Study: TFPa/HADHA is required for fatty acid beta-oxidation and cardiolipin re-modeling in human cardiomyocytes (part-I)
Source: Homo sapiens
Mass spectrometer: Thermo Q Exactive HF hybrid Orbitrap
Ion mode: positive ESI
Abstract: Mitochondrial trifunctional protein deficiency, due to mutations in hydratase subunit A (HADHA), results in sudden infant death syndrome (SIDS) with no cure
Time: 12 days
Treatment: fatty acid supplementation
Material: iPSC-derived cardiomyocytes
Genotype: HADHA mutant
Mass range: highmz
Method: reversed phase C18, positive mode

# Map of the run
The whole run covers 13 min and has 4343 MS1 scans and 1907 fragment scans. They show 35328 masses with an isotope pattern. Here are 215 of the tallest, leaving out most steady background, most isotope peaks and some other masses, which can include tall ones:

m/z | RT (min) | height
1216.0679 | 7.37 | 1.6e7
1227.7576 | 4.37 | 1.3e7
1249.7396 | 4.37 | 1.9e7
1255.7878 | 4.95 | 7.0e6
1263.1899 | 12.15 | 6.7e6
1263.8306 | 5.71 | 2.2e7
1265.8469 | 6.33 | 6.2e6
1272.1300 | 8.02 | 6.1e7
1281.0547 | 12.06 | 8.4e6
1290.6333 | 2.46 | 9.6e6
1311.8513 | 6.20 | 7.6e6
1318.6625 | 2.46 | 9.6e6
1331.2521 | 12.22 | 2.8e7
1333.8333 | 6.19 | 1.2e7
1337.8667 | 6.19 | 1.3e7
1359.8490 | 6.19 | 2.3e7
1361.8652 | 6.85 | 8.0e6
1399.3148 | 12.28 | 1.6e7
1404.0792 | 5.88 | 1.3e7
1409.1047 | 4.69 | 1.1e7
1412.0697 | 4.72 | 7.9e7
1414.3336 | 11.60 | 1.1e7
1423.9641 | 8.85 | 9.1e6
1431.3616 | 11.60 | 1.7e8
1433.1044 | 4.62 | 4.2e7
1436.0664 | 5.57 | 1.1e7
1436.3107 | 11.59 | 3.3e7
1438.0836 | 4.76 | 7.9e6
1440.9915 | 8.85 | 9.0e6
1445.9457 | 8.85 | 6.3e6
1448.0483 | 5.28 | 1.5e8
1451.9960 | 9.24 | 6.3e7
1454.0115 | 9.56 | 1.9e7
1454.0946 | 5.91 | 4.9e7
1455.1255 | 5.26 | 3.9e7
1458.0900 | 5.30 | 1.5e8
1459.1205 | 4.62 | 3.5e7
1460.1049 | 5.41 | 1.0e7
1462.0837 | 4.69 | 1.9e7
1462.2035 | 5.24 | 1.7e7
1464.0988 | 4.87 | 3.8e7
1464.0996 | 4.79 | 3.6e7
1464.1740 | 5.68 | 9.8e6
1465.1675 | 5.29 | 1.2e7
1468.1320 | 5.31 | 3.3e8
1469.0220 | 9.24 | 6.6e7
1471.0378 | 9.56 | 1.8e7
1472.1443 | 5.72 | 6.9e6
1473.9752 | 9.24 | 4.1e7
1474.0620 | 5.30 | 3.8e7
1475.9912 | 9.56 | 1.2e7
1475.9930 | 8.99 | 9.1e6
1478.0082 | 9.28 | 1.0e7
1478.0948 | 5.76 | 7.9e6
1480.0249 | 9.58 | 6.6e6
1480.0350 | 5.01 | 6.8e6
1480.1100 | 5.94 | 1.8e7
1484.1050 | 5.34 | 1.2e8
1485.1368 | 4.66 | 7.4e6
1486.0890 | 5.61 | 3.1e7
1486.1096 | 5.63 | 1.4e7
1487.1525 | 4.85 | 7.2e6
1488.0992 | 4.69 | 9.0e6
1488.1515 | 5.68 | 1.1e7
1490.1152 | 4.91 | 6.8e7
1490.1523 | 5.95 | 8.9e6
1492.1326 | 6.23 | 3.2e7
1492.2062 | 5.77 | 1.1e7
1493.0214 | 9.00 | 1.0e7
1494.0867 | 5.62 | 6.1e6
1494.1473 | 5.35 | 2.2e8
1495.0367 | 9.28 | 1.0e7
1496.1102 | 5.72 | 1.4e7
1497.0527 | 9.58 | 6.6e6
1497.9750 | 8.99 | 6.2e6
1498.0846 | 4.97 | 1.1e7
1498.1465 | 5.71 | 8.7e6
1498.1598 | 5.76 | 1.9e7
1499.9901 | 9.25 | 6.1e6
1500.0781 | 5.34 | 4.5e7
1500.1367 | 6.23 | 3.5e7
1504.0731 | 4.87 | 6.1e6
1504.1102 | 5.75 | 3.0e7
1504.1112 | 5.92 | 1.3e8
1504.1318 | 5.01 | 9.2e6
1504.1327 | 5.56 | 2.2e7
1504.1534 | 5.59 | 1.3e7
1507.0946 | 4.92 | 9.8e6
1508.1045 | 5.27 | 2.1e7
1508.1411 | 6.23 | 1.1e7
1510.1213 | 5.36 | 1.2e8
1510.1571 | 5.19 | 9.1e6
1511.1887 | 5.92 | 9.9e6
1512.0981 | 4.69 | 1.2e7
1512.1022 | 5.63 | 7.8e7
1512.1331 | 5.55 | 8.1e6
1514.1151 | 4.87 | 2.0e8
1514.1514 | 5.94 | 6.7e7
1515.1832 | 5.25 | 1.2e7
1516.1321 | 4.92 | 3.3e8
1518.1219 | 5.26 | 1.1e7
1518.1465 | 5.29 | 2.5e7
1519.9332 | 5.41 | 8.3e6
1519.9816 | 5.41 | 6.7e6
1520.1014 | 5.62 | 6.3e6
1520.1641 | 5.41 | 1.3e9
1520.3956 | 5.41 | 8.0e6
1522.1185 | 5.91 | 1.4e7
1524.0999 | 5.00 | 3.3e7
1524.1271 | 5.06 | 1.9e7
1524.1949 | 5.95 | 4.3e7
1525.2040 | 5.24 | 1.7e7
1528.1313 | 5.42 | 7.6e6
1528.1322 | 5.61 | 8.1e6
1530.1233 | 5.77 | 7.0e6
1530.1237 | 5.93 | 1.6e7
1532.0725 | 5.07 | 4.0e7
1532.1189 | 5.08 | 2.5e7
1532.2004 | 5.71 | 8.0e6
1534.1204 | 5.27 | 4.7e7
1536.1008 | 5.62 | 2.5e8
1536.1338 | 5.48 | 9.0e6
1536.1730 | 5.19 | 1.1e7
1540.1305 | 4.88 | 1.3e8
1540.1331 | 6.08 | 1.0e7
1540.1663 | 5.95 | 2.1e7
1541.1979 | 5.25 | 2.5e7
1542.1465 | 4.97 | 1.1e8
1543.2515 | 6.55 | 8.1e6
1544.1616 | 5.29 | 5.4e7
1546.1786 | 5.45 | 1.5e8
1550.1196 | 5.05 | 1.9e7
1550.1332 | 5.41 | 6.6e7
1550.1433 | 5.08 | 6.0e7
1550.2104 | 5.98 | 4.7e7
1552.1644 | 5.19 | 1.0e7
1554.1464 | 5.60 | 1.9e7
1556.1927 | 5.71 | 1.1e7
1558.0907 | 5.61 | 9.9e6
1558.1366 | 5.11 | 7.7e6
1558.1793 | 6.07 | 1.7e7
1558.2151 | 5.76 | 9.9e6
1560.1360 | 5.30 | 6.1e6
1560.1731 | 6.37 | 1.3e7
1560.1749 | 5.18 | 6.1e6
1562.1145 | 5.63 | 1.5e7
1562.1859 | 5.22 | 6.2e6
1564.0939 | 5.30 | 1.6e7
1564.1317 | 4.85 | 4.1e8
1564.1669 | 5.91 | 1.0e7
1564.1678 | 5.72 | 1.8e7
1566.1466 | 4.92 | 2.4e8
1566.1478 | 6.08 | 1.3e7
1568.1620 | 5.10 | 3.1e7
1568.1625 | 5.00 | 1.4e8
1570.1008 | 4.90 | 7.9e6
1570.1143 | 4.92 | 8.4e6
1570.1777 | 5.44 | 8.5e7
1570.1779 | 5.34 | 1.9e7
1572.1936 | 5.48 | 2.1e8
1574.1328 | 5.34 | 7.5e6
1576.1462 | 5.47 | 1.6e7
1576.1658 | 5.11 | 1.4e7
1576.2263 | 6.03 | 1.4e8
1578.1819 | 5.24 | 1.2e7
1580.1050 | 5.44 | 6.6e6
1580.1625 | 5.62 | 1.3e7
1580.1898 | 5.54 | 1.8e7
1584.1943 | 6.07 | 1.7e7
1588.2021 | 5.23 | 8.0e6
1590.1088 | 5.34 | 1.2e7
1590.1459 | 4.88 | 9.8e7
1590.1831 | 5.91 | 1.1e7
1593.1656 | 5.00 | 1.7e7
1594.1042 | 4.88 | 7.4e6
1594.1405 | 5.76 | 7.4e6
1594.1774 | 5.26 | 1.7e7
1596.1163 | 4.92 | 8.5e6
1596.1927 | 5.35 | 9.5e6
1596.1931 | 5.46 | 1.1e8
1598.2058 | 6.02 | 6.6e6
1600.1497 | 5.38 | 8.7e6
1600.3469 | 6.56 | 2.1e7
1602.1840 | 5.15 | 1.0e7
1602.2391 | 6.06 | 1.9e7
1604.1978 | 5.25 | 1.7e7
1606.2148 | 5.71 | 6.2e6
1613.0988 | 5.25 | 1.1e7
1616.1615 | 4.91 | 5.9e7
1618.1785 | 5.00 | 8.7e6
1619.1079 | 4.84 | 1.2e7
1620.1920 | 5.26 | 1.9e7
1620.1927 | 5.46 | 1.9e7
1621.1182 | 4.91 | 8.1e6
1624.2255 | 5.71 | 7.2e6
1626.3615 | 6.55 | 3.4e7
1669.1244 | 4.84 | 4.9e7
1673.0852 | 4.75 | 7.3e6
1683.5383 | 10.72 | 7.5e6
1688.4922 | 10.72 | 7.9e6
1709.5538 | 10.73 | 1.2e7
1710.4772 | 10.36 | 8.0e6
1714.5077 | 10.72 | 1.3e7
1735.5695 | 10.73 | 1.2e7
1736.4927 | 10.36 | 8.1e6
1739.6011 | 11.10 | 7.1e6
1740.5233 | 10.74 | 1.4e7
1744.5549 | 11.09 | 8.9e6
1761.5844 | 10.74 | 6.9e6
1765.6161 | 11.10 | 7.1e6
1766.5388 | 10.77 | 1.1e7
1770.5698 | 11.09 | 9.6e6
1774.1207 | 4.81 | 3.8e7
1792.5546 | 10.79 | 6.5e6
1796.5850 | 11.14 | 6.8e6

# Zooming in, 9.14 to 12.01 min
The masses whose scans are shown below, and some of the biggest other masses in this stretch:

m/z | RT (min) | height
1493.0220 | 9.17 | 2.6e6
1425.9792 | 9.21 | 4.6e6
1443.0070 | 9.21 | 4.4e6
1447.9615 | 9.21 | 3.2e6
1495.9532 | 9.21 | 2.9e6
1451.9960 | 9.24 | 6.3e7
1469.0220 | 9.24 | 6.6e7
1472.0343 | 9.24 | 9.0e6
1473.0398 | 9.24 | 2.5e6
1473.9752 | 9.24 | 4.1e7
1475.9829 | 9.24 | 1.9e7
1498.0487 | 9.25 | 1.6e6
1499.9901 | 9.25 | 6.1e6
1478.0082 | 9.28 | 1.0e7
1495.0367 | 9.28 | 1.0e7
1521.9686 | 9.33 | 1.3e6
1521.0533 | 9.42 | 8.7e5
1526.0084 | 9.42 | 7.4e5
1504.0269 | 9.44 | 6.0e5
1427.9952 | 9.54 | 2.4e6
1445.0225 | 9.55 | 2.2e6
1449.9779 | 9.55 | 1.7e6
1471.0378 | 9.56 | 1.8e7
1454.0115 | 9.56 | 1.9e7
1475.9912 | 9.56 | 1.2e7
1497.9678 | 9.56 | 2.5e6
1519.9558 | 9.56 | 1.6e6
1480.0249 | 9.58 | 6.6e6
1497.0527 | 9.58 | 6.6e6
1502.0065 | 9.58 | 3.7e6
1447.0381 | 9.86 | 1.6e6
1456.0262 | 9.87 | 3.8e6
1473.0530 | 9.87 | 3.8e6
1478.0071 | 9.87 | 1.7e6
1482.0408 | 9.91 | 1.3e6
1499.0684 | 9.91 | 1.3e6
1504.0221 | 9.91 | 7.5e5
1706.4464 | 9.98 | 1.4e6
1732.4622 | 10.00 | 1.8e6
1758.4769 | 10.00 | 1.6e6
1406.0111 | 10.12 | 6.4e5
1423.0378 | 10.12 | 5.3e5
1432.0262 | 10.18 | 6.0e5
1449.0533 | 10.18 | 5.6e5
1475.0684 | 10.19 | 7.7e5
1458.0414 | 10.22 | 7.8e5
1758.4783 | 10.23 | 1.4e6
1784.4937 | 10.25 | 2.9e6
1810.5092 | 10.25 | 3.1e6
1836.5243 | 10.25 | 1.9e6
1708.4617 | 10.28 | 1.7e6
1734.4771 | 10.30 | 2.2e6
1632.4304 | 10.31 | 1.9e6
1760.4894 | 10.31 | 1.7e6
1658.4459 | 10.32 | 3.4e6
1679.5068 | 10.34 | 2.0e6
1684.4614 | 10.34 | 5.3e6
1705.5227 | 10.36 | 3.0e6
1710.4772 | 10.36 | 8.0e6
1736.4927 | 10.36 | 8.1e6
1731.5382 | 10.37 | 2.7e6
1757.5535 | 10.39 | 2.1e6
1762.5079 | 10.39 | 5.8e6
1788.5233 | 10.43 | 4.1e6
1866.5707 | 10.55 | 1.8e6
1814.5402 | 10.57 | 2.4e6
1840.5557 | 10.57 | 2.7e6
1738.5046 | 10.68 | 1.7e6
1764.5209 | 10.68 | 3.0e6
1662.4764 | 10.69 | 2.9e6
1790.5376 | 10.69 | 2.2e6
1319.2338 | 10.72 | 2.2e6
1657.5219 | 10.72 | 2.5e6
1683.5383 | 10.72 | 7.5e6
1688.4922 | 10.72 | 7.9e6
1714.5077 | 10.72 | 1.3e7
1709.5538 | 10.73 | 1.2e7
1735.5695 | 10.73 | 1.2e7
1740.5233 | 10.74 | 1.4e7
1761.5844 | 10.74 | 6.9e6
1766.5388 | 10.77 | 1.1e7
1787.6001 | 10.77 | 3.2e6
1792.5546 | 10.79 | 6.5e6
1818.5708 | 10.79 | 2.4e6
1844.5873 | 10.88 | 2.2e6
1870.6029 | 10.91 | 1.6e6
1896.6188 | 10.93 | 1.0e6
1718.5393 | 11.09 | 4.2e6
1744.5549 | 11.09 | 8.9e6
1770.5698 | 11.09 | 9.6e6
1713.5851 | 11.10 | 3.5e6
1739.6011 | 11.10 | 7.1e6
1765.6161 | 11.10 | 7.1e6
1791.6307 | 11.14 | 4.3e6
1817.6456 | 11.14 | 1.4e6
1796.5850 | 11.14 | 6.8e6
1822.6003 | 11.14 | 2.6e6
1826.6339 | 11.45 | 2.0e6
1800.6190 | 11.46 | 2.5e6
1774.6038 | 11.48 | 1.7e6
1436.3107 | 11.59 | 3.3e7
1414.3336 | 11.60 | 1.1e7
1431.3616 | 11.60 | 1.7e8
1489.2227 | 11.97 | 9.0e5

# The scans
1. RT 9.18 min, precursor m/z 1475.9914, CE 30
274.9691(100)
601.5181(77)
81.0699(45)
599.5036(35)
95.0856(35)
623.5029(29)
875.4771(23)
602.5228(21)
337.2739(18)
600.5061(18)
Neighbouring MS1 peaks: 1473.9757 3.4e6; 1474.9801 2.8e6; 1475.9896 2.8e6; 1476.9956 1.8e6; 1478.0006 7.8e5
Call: Tentatively the lipid CL 72:7 (C81H144O17P2, [M+Na]+). What was isolated is the M+2 isotope of that ion. Confidence 0.65.

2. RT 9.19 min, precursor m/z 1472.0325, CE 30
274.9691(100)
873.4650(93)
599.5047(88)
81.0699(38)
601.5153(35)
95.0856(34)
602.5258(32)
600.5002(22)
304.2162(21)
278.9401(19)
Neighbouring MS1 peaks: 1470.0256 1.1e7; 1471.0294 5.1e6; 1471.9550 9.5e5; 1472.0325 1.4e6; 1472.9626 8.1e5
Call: Small ions: 95.0856 C7H11+, 81.0699 C6H9+.

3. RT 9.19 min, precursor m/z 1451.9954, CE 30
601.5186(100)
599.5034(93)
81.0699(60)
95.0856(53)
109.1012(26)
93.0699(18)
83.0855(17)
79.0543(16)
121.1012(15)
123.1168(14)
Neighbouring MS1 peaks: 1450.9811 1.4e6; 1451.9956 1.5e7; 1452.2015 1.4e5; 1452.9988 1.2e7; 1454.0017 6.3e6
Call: Ion formula probably C81H145O17P2+. Confidence 0.80.
Assigned peaks:
  79.0543 C6H7+
  81.0699 C6H9+
  83.0855 C6H11+
  93.0699 C7H9+
  95.0856 C7H11+
  109.1012 C8H13+
  121.1012 C9H13+
  123.1168 C9H15+

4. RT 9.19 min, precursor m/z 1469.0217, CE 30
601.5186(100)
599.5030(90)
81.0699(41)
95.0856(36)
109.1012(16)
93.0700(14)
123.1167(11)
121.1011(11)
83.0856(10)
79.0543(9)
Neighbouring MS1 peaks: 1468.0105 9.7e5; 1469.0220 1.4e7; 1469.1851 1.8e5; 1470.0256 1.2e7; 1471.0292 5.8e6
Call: Comes out with scan 3, and the two masses fit one molecule, C81H144O17P2, as [M+H]+ there and [M+NH4]+ here. So this ion is probably C81H148NO17P2+.

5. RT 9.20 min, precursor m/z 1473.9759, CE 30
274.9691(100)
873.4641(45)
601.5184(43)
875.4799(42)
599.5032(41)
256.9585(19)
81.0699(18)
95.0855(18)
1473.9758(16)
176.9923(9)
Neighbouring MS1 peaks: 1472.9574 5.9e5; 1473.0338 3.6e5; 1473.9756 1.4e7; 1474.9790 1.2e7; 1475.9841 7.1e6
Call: Appears at about the same time as scan 3, and the two masses fit one molecule, C81H144O17P2, as [M+H]+ there and [M+Na]+ here. Likely the lipid CL 72:7 (C81H144O17P2, [M+Na]+).

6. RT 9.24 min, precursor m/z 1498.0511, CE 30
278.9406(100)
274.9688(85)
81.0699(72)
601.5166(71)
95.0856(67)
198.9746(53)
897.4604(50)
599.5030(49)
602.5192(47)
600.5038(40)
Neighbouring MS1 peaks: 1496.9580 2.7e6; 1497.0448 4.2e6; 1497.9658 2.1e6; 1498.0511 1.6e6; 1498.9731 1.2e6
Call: Small ions: 95.0856 C7H11+, 81.0699 C6H9+. The spectrum may be mixed.

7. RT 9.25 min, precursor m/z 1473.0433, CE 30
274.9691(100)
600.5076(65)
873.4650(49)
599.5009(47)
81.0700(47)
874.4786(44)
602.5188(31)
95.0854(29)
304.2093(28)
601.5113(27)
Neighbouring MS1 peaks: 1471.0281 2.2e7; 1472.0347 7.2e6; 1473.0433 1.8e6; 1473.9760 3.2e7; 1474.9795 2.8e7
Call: Small ions: 95.0854 C7H11+, 81.0700 C6H9+.

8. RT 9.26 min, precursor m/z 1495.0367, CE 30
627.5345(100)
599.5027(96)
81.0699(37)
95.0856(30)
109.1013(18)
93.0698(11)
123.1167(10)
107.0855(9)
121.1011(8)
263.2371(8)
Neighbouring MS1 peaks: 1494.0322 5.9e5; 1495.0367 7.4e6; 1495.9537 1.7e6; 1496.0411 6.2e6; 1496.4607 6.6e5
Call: Ion formula probably C83H150NO17P2+. Some main peaks are unassigned, so the spectrum may be mixed.

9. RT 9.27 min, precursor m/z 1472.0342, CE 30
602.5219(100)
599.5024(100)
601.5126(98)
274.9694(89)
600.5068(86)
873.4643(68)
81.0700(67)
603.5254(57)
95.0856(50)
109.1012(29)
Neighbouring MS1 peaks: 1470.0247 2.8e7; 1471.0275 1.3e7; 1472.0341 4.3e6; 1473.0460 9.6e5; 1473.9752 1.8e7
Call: Small ions: 109.1012 C8H13+, 95.0856 C7H11+, 81.0700 C6H9+.

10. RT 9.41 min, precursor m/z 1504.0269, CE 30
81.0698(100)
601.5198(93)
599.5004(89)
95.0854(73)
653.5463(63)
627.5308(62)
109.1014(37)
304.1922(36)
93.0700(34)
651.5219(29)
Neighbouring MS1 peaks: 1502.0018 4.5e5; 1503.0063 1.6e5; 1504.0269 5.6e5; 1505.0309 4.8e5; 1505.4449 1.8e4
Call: Likely the lipid CL 76:9 (C85H148O17P2, [M+H]+).

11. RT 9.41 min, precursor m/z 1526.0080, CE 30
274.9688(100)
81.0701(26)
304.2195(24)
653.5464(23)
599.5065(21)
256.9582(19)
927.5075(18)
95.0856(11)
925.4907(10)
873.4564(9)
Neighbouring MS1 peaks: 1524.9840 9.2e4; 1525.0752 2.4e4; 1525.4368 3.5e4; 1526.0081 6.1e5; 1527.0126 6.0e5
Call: Tentatively the lipid CL 76:9 (C85H148O17P2, [M+Na]+). Another ion of the same compound would help confirm this. Confidence 0.69.
Assigned peaks:
  81.0701 C6H9+
  95.0856 C7H11+
  256.9582 C3H8NaO8P2+
  274.9688 C3H10NaO9P2+
  304.2195 C23H28+•

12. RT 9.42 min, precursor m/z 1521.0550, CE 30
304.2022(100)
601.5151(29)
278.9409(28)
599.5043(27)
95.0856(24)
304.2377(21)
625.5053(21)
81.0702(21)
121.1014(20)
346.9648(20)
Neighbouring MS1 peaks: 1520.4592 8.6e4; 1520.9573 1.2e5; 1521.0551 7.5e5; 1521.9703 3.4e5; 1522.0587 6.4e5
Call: Comes out with scan 11, and together they fit one molecule, C85H148O17P2, as [M+Na]+ there and [M+NH4]+ here. So this ion is probably C85H152NO17P2+.

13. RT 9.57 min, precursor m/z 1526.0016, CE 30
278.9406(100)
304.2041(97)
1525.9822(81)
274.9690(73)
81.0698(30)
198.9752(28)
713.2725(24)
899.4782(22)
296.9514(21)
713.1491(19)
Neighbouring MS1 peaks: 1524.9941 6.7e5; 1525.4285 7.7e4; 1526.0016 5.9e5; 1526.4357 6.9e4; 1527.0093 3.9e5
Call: Ion formula probably C85H148NaO17P2+. Another ion of the same compound would help confirm this.

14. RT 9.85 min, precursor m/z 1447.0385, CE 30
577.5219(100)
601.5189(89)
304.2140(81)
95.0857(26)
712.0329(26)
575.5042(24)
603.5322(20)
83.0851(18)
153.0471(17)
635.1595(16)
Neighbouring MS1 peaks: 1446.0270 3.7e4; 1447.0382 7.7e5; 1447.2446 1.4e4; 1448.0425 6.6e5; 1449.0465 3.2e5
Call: Ion formula probably C79H150NO17P2+. Some main peaks are unassigned, so the spectrum may be mixed.

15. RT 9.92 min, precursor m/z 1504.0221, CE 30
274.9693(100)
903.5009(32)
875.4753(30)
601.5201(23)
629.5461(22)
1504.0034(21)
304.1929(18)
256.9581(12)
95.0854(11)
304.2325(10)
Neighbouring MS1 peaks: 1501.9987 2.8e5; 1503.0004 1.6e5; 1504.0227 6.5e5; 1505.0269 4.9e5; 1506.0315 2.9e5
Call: Tentatively the lipid CL 74:6 (C83H150O17P2, [M+Na]+). Another ion of the same compound would help confirm this. Confidence 0.69.
Assigned peaks:
  95.0854 C7H11+
  256.9581 C3H8NaO8P2+
  274.9693 C3H10NaO9P2+

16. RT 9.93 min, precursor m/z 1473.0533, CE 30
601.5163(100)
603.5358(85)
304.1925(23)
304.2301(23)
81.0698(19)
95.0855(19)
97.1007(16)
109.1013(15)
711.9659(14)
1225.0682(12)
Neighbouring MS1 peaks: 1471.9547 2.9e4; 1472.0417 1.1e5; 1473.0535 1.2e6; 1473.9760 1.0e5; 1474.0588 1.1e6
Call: The ion is C81H152NO17P2+. Some main peaks are unassigned, so the spectrum may be mixed.

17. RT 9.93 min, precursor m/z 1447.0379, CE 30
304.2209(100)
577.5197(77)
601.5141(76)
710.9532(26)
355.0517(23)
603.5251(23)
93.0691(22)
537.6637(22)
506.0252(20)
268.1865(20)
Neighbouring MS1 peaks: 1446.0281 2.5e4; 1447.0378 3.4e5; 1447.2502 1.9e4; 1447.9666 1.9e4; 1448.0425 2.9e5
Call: Ion formula probably C79H150NO17P2+. Some main peaks are unassigned, so the spectrum may be mixed.

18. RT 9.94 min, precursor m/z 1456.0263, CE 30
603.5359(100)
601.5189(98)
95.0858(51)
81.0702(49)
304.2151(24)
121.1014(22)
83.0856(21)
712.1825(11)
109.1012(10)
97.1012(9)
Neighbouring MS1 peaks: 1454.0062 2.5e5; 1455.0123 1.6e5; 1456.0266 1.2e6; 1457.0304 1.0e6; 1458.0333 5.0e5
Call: Comes out with scan 16, and the two masses fit one molecule, C81H148O17P2, as [M+NH4]+ there and [M+H]+ here. The ion is then C81H149O17P2+.

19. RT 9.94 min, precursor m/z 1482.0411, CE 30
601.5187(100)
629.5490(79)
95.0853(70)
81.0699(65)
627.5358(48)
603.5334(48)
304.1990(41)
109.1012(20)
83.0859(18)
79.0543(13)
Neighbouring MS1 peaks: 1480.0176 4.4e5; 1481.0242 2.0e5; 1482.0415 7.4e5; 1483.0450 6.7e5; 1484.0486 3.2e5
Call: Ion formula probably C83H151O17P2+. Some main peaks are unassigned, so the spectrum may be mixed.

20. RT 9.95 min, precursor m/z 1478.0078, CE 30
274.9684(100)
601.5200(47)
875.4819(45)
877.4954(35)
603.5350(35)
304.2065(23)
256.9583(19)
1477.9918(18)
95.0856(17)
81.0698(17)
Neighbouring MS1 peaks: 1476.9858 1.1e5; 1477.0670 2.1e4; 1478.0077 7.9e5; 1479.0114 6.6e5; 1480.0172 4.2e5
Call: Appears at about the same time as scan 16, and the two masses fit one molecule, C81H148O17P2, as [M+NH4]+ there and [M+Na]+ here. That would make the ion C81H148NaO17P2+.
Assigned peaks:
  81.0698 C6H9+
  95.0856 C7H11+
  256.9583 C3H8NaO8P2+
  274.9684 C3H10NaO9P2+
  1477.9918 precursor

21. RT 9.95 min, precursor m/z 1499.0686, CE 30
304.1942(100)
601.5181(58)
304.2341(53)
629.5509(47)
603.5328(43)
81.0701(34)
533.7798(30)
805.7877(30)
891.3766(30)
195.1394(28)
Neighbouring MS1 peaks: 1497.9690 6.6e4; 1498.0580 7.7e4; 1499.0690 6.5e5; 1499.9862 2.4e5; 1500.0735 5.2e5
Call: Ion formula probably C83H154NO17P2+. Some main peaks are unassigned, so the spectrum may be mixed.

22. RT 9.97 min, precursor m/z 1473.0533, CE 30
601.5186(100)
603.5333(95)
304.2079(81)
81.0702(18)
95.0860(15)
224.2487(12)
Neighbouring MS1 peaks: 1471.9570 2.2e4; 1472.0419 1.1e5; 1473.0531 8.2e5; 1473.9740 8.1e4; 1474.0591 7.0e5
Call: The ion is C81H152NO17P2+. Some main peaks are unassigned, so the spectrum may be mixed.

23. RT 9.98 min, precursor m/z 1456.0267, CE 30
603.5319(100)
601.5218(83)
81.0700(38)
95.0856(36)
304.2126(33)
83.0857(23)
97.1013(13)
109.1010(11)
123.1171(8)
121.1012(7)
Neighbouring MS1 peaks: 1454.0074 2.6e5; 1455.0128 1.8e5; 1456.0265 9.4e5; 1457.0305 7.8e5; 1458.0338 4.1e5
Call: Appears at about the same time as scan 16, and the two masses fit one molecule, C81H148O17P2, as [M+NH4]+ there and [M+H]+ here. That would make the ion C81H149O17P2+.

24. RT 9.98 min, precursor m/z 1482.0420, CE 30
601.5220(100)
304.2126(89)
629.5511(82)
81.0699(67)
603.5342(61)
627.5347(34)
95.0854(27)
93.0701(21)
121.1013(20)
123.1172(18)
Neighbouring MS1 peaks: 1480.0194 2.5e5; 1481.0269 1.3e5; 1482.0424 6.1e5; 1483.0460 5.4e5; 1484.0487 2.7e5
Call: Ion formula probably C83H151O17P2+. Some main peaks are unassigned, so the spectrum may be mixed.

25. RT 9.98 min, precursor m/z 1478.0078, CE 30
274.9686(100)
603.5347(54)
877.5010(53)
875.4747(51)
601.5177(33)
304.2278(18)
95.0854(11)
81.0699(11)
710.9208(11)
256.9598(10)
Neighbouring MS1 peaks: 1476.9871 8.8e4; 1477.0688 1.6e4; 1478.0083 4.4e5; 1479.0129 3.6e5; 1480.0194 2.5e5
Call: Comes out with scan 16, and the two masses fit one molecule, C81H148O17P2, as [M+NH4]+ there and [M+Na]+ here. That would make the ion C81H148NaO17P2+.

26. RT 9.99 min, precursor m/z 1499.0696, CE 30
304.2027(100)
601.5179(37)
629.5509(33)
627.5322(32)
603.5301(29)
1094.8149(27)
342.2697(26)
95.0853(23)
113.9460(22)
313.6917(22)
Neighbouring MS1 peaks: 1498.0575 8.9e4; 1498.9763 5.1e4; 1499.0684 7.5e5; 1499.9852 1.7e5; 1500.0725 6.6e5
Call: Ion formula probably C83H154NO17P2+. Confidence 0.69.
Assigned peaks:
  95.0853 C7H11+
  304.2027 C15H31NO3P+

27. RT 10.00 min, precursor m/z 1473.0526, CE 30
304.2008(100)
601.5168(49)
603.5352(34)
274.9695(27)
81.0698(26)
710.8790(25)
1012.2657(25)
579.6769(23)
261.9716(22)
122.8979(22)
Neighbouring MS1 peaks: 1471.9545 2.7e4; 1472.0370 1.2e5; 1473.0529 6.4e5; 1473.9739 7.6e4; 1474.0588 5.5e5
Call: Ion formula probably C81H152NO17P2+. Some main peaks are unassigned, so the spectrum may be mixed.

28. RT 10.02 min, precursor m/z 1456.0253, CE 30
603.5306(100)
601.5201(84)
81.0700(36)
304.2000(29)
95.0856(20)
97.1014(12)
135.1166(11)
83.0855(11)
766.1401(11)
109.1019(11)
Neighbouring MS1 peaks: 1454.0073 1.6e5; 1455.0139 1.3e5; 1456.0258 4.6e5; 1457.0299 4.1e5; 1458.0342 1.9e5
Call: Comes out with scan 16, and the two masses fit one molecule, C81H148O17P2, as [M+NH4]+ there and [M+H]+ here. The ion is then C81H149O17P2+.

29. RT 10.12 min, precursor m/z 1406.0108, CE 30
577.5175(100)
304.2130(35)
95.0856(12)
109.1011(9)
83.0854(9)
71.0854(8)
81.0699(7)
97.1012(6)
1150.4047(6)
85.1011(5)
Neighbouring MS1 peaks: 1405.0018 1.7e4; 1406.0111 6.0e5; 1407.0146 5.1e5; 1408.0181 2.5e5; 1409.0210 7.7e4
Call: The ion is C77H147O17P2+. Some main peaks are unassigned, so the spectrum may be mixed.

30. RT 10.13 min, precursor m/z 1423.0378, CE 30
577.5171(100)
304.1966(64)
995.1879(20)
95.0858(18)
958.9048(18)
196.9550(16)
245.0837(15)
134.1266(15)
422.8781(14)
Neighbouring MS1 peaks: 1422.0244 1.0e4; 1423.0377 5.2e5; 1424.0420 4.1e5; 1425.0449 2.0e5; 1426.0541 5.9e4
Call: Ion formula probably C77H150NO17P2+. Some main peaks are unassigned, so the spectrum may be mixed.

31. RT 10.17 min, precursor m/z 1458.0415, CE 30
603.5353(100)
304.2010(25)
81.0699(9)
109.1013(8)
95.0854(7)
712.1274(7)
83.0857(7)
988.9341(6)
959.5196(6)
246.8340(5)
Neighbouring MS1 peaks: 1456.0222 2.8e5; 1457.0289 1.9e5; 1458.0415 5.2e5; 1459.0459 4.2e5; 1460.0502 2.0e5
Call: Ion formula probably C81H151O17P2+. Another ion of the same compound would help confirm this. Some main peaks are unassigned, so the spectrum may be mixed.

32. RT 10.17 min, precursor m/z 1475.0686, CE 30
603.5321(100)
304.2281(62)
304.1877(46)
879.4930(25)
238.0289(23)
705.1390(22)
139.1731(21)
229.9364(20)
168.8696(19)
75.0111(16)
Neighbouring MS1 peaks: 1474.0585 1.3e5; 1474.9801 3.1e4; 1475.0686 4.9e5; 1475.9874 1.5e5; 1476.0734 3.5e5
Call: Ion formula probably C81H154NO17P2+. Some main peaks are unassigned, so the spectrum may be mixed.

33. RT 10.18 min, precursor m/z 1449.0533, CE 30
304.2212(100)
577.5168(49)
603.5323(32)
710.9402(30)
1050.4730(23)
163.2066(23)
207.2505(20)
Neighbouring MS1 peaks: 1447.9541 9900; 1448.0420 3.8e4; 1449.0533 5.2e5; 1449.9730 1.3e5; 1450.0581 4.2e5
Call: Ion formula probably C79H152NO17P2+. Some main peaks are unassigned, so the spectrum may be mixed.

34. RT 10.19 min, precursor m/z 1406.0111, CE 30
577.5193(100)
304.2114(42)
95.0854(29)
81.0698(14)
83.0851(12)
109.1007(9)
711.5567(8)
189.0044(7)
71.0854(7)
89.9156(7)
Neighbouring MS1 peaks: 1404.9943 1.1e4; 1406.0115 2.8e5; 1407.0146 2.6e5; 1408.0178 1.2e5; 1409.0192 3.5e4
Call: Ion formula probably C77H147O17P2+. Some main peaks are unassigned, so the spectrum may be mixed.

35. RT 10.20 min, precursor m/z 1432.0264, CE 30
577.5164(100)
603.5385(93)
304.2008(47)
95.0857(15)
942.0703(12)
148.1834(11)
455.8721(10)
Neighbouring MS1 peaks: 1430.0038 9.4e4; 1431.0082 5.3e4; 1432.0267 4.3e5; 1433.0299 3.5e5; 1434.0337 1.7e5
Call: Ion formula probably C79H149O17P2+. Another ion of the same compound would help confirm this. Some main peaks are unassigned, so the spectrum may be mixed.

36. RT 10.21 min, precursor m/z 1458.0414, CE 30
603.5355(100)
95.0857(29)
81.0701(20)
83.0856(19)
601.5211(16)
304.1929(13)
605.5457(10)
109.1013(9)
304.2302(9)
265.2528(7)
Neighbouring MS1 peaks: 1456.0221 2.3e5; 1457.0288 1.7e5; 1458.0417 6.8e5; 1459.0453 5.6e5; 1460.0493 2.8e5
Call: The ion is C81H151O17P2+. Some main peaks are unassigned, so the spectrum may be mixed.

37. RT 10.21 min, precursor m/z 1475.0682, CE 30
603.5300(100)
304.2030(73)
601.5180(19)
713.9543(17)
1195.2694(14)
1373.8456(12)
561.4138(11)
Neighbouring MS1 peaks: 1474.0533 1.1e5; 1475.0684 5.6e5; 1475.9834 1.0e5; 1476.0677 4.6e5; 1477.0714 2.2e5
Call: Ion formula probably C81H154NO17P2+. Some main peaks are unassigned, so the spectrum may be mixed.

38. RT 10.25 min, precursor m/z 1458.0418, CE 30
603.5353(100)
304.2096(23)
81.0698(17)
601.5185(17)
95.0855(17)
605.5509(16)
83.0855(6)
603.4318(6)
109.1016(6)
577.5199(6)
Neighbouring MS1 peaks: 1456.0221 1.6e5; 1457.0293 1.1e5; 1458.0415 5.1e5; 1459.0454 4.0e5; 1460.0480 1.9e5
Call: Ion formula probably C81H151O17P2+. Another ion of the same compound would help confirm this. Some main peaks are unassigned, so the spectrum may be mixed.

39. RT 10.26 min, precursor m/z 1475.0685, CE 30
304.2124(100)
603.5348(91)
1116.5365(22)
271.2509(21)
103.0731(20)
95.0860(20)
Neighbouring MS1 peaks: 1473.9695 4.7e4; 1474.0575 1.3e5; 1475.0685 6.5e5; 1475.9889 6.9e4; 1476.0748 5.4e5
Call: Ion formula probably C81H154NO17P2+. A better scan would help confirm this. Confidence 0.70.
Assigned peaks:
  95.0860 C7H11+
  304.2124 C15H30NO5+

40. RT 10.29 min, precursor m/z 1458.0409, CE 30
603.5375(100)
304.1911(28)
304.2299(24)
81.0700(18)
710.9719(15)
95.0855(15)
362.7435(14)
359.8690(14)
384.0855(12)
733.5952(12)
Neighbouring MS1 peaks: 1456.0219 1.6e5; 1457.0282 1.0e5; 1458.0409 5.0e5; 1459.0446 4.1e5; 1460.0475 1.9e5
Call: The ion is C81H151O17P2+. A better scan would help confirm this. Some main peaks are unassigned, so the spectrum may be mixed.

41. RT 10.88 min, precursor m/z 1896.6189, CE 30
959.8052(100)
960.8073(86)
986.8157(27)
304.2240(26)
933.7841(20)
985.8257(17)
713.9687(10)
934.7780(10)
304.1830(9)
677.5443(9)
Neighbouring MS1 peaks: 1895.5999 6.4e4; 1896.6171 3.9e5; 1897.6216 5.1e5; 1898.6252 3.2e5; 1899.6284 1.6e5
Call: Ion formula probably C122H216NaO12+. Some main peaks are unassigned, so the spectrum may be mixed.

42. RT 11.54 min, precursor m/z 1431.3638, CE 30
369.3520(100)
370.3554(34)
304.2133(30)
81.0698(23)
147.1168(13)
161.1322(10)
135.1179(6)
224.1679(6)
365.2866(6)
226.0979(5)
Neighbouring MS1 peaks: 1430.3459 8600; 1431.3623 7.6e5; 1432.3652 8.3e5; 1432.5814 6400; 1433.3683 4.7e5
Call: Small ions: 161.1322 C12H17+, 147.1168 C11H15+, 81.0698 C6H9+.

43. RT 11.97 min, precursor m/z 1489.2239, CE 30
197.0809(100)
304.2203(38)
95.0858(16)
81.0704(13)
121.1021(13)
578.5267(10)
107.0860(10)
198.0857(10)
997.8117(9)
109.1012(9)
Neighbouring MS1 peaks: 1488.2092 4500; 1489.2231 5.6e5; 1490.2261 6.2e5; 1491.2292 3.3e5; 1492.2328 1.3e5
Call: Small ions: 109.1012 C8H13+, 107.0860 C8H11+, 95.0858 C7H11+, 81.0704 C6H9+.

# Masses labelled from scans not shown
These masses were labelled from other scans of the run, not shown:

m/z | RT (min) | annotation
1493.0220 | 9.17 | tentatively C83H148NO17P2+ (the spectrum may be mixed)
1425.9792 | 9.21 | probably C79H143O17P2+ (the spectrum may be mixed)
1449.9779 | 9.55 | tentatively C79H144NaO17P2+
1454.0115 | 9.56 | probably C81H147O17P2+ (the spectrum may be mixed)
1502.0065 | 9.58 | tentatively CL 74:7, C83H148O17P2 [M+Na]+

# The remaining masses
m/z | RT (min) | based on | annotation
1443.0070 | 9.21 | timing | probably [M+NH4]+ of the molecule that gives 1425.9792 (C79H142O17P2)
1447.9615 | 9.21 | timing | probably [M+Na]+ of the molecule that gives 1425.9792 (C79H142O17P2)
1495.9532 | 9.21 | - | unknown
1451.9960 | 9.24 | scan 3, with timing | probably [M+H]+ of the molecule that gives 1473.9752 (likely CL 72:7)
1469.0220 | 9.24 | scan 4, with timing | probably [M+NH4]+ of the molecule that gives 1473.9752 (likely CL 72:7)
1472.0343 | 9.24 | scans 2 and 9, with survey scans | probably an isotope peak of 1469.0220
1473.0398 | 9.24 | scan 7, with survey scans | probably an isotope peak of 1469.0220
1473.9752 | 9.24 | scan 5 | likely CL 72:7, C81H144O17P2 [M+Na]+
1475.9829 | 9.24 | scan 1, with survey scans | probably an isotope peak of 1473.9752
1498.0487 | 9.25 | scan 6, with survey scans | probably an isotope peak of 1495.0367
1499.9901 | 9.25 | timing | probably [M+Na]+ of the molecule that gives 1495.0367 (tentatively C83H146O17P2)
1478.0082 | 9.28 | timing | probably [M+H]+ of the molecule that gives 1495.0367 (tentatively C83H146O17P2)
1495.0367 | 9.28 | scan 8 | tentatively C83H150NO17P2+ (the spectrum may be mixed), which with 1478.0082 and 1499.9901 fits [M+NH4]+ of C83H146O17P2
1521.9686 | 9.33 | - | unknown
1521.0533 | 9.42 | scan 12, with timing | probably [M+NH4]+ of the molecule that gives 1526.0084 (tentatively CL 76:9)
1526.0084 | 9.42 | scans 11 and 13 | tentatively CL 76:9, C85H148O17P2 [M+Na]+
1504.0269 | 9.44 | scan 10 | likely CL 76:9, C85H148O17P2 [M+H]+
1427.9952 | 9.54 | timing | probably [M+H]+ of the molecule that gives 1449.9779 (tentatively C79H144O17P2)
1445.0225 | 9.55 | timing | probably [M+NH4]+ of the molecule that gives 1449.9779 (tentatively C79H144O17P2)
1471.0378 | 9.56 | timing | probably [M+NH4]+ of the molecule that gives 1454.0115 (C81H146O17P2)
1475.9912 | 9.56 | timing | probably [M+Na]+ of the molecule that gives 1454.0115 (C81H146O17P2)
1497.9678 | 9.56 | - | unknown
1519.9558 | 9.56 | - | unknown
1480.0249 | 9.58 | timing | probably [M+H]+ of the molecule that gives 1502.0065 (tentatively CL 74:7)
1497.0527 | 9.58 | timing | probably [M+NH4]+ of the molecule that gives 1502.0065 (tentatively CL 74:7)
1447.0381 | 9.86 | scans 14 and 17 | tentatively C79H150NO17P2+ (the spectrum may be mixed)
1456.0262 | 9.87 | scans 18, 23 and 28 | probably C81H149O17P2+ (the spectrum may be mixed), which with 1478.0071 and 1473.0530 fits [M+H]+ of C81H148O17P2
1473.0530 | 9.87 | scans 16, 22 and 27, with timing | probably [M+NH4]+ of the molecule that gives 1456.0262 (C81H148O17P2)
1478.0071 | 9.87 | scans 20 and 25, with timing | probably [M+Na]+ of the molecule that gives 1456.0262 (C81H148O17P2)
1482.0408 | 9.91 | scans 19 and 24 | tentatively C83H151O17P2+ (the spectrum may be mixed)
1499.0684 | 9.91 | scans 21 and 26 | tentatively C83H154NO17P2+ (the spectrum may be mixed)
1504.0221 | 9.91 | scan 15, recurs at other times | tentatively CL 74:6, C83H150O17P2 [M+Na]+ (perhaps background, or a peak's tail)
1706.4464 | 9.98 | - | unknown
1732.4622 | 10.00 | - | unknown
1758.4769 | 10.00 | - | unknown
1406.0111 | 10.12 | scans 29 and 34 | probably C77H147O17P2+ (the spectrum may be mixed)
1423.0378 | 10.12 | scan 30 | tentatively C77H150NO17P2+ (the spectrum may be mixed)
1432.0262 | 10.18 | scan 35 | tentatively C79H149O17P2+ (the spectrum may be mixed)
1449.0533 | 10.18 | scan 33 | tentatively C79H152NO17P2+ (the spectrum may be mixed)
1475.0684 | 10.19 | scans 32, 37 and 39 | tentatively C81H154NO17P2+ (the spectrum may be mixed)
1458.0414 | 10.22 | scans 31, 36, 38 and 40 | tentatively C81H151O17P2+ (the spectrum may be mixed)
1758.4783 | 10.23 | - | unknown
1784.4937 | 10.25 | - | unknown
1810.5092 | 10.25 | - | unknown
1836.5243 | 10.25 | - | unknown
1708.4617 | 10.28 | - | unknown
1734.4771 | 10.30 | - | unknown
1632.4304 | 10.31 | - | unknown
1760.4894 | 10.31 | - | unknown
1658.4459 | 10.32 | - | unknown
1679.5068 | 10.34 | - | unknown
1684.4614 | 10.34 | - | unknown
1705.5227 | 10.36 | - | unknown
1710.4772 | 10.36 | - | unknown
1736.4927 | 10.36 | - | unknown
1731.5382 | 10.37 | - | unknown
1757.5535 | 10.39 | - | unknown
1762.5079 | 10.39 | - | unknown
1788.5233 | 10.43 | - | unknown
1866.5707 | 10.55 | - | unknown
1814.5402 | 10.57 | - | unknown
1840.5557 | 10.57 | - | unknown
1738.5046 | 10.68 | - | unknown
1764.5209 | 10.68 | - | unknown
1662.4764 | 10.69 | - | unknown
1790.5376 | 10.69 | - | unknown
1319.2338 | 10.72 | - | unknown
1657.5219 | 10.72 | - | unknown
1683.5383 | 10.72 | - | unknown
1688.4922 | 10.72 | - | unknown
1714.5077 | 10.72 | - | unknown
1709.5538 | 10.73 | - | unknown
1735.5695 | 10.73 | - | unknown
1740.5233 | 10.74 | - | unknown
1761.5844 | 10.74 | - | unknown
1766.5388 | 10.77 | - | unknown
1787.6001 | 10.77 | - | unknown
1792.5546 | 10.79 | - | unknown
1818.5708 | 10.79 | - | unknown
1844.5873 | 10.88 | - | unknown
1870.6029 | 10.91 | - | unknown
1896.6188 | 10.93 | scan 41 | tentatively C122H216NaO12+ (the spectrum may be mixed)
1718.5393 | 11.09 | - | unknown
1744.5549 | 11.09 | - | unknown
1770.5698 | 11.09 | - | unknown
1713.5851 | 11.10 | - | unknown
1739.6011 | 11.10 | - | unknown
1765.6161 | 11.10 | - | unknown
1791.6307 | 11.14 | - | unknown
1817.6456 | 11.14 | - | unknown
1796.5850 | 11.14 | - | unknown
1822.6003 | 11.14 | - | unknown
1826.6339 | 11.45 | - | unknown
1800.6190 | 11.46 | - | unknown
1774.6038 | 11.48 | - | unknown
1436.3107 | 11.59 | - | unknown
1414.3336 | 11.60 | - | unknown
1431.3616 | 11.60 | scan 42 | unknown
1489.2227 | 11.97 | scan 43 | unknown

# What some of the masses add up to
- At 9.21 min, 3 masses probably come from one molecule, C79H142O17P2: 1425.9792 [M+H]+, 1447.9615 [M+Na]+ and 1443.0070 [M+NH4]+.
- At 9.24 min, 3 masses probably come from one molecule, likely CL 72:7 (C81H144O17P2): 1473.9752 [M+Na]+, 1451.9960 [M+H]+ and 1469.0220 [M+NH4]+.
- At 9.28 min, 3 masses probably come from one molecule, C83H146O17P2: 1495.0367 [M+NH4]+, 1478.0082 [M+H]+ and 1499.9901 [M+Na]+.
- At 9.42 min, 2 masses probably come from one molecule, tentatively CL 76:9 (C85H148O17P2): 1526.0084 [M+Na]+ and 1521.0533 [M+NH4]+.
- At 9.55 min, 3 masses probably come from one molecule, C79H144O17P2: 1449.9779 [M+Na]+, 1427.9952 [M+H]+ and 1445.0225 [M+NH4]+.
- At 9.56 min, 3 masses probably come from one molecule, C81H146O17P2: 1454.0115 [M+H]+, 1475.9912 [M+Na]+ and 1471.0378 [M+NH4]+.
- At 9.58 min, 3 masses probably come from one molecule, tentatively CL 74:7 (C83H148O17P2): 1502.0065 [M+Na]+, 1480.0249 [M+H]+ and 1497.0527 [M+NH4]+.
- At 9.87 min, 3 masses probably come from one molecule, C81H148O17P2: 1456.0262 [M+H]+, 1478.0071 [M+Na]+ and 1473.0530 [M+NH4]+.